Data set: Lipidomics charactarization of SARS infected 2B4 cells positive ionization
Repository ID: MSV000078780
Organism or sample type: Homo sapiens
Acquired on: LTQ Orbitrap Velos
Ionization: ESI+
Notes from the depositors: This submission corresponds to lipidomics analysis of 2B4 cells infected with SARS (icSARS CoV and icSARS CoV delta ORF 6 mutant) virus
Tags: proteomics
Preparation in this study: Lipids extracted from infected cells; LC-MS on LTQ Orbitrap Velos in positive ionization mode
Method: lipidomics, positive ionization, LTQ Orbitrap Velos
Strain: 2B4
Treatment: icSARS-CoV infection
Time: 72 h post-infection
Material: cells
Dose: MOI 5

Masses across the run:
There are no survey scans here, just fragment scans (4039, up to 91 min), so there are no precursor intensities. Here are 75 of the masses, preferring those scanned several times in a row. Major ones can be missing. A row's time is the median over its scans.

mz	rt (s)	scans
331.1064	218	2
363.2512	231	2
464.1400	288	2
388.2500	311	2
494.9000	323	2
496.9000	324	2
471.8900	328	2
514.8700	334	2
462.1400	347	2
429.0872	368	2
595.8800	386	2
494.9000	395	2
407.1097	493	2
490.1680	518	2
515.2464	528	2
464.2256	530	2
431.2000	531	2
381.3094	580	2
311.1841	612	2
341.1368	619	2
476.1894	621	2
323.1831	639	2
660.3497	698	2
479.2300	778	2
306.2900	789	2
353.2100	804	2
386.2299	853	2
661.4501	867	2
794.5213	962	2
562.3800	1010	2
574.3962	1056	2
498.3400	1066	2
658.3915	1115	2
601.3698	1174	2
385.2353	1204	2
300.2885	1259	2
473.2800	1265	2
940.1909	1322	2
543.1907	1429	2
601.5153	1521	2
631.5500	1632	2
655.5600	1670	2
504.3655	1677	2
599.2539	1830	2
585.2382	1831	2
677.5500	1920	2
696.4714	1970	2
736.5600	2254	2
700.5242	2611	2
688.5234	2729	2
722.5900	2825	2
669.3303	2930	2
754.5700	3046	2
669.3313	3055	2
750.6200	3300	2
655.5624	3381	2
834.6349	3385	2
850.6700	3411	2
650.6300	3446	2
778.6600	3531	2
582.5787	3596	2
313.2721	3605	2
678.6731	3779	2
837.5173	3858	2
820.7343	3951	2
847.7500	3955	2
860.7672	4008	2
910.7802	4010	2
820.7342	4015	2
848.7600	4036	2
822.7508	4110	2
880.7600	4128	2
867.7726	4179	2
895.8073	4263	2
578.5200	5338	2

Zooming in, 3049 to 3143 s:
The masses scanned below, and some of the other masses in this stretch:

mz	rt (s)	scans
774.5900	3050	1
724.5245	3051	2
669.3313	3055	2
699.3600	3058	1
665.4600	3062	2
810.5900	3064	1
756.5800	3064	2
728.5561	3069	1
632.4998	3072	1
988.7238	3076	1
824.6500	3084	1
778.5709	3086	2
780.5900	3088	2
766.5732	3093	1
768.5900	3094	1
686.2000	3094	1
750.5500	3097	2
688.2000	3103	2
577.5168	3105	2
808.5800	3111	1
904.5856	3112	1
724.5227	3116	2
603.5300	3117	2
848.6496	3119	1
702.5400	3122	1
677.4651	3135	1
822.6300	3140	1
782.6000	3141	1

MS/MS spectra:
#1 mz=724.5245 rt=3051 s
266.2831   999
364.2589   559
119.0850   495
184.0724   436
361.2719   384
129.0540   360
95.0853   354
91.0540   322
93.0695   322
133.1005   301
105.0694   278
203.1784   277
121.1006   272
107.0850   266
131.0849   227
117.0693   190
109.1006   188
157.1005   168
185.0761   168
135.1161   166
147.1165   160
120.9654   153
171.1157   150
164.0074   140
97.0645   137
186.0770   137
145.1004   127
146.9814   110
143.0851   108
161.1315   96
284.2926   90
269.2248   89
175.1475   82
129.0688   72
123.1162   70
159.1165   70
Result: Ion C41H75NO7P+, likely [M+H]+ of C41H74NO7P; structure open. (p = 0.84). Class: Glycerophospholipids.
Fragment ions:
- 364.2589 = C18H39NO4P+
- 361.2719 = C23H37O3+
- 284.2926 = C18H38NO+
- 269.2248 = C20H29+
- 266.2831 = C18H36N+
- 203.1784 = C15H23+
- 184.0724 = C5H15NO4P+
- 175.1475 = C13H19+
- 171.1157 = C13H15+
- 161.1315 = C12H17+
- 159.1165 = C12H15+
- 157.1005 = C12H13+
- 147.1165 = C11H15+
- 145.1004 = C11H13+
- 143.0851 = C11H11+
- 135.1161 = C10H15+
- 133.1005 = C10H13+
- 131.0849 = C10H11+
- 129.0688 = C10H9+
- 129.0540 = C6H9O3+
- 123.1162 = C9H15+
- 121.1006 = C9H13+
- 119.0850 = C9H11+
- 117.0693 = C9H9+
- 109.1006 = C8H13+
- 107.0850 = C8H11+
- 105.0694 = C8H9+
- 97.0645 = C6H9O+
- 95.0853 = C7H11+
- 93.0695 = C7H9+
- 91.0540 = C7H7+

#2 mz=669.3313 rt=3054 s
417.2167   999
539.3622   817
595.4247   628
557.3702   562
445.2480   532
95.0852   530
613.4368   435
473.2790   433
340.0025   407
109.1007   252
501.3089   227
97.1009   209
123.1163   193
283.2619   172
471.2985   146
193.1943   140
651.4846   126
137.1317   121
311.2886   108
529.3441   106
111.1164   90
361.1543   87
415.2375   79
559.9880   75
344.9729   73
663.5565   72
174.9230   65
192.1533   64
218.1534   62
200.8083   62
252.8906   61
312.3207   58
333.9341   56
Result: By mass alone: 137.1317 C10H17+, 123.1163 C9H15+, 111.1164 C8H15+, 109.1007 C8H13+, 97.1009 C7H13+, 95.0852 C7H11+.

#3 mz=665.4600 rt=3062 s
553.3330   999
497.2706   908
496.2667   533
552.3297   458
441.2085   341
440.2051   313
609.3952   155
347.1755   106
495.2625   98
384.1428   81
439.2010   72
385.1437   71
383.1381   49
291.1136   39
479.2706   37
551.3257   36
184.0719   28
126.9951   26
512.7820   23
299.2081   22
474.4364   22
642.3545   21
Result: Tentative formulas, best first: C38H65O9+, score 0.34.

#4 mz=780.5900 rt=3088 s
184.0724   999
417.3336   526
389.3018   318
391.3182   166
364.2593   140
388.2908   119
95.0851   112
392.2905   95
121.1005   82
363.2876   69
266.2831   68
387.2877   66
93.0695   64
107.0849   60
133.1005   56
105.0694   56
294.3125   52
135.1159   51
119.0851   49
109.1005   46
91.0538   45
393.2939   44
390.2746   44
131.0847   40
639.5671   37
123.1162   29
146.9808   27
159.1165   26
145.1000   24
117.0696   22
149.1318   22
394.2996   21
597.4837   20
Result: By mass alone: 135.1159 C10H15+, 133.1005 C10H13+, 121.1005 C9H13+, 107.0849 C8H11+, 105.0694 C8H9+, 95.0851 C7H11+, 93.0695 C7H9+.

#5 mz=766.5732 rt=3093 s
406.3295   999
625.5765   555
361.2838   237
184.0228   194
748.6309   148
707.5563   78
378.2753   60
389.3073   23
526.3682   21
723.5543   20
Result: Tentative composition C44H81NO7P+. A better scan would help confirm this. (p = 0.76).
Fragment ions:
- 406.3295 = C25H44NO3+
- 378.2753 = C19H41NO4P+
- 361.2838 = C20H42O3P+

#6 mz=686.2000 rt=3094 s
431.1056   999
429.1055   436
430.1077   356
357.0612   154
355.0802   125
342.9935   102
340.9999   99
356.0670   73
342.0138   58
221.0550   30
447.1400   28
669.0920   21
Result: Likely siloxane background ion. A better scan would help confirm this. (p = 0.93)

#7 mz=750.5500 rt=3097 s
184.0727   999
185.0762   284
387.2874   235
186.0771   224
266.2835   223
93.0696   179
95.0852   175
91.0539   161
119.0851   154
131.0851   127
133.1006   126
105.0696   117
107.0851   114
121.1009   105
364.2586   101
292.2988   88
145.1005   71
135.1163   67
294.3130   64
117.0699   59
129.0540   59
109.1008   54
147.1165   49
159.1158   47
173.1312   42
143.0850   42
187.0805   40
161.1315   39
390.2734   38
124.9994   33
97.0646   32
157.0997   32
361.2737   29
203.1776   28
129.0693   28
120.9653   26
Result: By mass alone: 145.1005 C11H13+, 135.1163 C10H15+, 133.1006 C10H13+, 131.0851 C10H11+, 129.0540 C6H9O3+, 121.1009 C9H13+, 119.0851 C9H11+, 117.0699 C9H9+, 109.1008 C8H13+, 107.0851 C8H11+, 105.0696 C8H9+, 95.0852 C7H11+, 93.0696 C7H9+, 91.0539 C7H7+. Possible markers: 91.0539 (benzyl or tropylium).

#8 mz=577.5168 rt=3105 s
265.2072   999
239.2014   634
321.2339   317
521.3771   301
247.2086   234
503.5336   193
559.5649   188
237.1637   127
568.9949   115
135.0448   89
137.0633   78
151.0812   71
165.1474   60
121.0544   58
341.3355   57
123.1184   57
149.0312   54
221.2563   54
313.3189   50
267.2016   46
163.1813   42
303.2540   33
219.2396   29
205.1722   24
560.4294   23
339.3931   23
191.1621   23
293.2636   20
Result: The ion is C37H69O4+. A better scan would help confirm this.

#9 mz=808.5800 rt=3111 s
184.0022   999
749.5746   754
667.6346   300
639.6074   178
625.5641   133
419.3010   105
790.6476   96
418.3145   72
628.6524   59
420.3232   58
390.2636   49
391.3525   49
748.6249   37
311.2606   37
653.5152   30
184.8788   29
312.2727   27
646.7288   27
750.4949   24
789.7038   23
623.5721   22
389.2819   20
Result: A weak lead: PC 38:5, C46H82NO8P, [M+H]+. A better scan would help confirm this. (p = 0.67).
Fragment ions:
- 639.6074 = C44H79O2+
- 625.5641 = C39H78O3P+
- 419.3010 = C25H41NO4+•
- 390.2636 = C23H36NO4+

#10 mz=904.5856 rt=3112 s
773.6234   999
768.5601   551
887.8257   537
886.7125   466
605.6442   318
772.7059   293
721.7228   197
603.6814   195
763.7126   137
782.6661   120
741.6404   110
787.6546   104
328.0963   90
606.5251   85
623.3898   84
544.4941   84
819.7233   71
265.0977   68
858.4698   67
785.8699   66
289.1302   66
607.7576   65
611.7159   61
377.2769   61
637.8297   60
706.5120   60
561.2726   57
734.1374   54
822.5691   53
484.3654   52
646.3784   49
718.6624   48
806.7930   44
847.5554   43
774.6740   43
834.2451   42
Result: Tentative composition C47H87NO13P+. Some main peaks are unassigned, so the spectrum may be mixed.

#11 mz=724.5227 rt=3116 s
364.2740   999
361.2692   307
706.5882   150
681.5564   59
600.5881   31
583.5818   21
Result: Tentative composition C41H75NO7P+. A better scan would help confirm this. (p = 0.89)

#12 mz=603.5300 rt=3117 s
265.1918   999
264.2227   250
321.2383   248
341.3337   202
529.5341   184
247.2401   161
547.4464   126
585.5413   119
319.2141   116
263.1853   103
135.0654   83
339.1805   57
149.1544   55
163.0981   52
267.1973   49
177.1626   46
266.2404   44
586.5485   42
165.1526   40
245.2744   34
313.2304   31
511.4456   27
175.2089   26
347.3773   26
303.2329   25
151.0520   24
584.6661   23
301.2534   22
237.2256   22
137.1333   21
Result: The ion is C39H71O4+. A better scan would help confirm this. Some main peaks are unassigned, so the spectrum may be mixed.

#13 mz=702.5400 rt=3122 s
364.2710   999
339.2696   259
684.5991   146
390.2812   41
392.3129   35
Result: Tentative composition C39H77NO7P+. (p = 0.83)

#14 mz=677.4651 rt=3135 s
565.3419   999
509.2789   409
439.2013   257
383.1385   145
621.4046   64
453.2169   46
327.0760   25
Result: Tentative composition C43H66O4P+. (p = 0.52).
Fragment ions:
- 621.4046 = C39H58O4P+ (C4H8 lost)
- 565.3419 = C35H50O4P+
- 509.2789 = C31H42O4P+
- 453.2169 = C27H34O4P+
- 439.2013 = C26H32O4P+
- 383.1385 = C22H24O4P+

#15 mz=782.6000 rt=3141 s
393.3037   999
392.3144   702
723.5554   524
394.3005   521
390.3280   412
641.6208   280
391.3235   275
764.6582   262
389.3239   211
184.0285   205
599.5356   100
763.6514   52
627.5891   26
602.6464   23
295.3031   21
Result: Tentative composition C45H85NO7P+. A better scan would help confirm this.

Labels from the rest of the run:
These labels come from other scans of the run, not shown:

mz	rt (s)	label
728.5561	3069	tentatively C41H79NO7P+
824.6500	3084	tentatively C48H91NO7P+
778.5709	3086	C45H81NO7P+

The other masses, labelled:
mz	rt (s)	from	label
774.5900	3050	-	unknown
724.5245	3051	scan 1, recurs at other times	probably C41H74NO7P [M+H]+ (perhaps background, or a peak's tail)
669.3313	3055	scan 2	unknown
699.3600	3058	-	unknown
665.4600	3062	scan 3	unknown
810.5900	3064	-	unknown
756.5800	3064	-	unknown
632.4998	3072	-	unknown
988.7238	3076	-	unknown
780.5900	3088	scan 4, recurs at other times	unknown (perhaps background, or a peak's tail)
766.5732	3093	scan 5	tentatively C44H81NO7P+
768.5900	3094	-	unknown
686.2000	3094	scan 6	probably a siloxane background ion
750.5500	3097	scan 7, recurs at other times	unknown (perhaps background, or a peak's tail)
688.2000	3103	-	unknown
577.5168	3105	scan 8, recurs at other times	probably C37H69O4+ (perhaps background, or a peak's tail)
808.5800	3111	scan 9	tentatively PC 38:5, C46H82NO8P [M+H]+
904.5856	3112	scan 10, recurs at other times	tentatively C47H87NO13P+ (the spectrum may be mixed) (perhaps background, or a peak's tail)
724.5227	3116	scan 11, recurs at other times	tentatively C41H75NO7P+ (perhaps background, or a peak's tail)
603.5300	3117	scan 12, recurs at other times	probably C39H71O4+ (the spectrum may be mixed) (perhaps background, or a peak's tail)
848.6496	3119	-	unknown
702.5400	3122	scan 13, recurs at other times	tentatively C39H77NO7P+ (perhaps background, or a peak's tail)
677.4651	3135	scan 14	tentatively C43H66O4P+
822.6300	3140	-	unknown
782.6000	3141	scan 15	tentatively C45H85NO7P+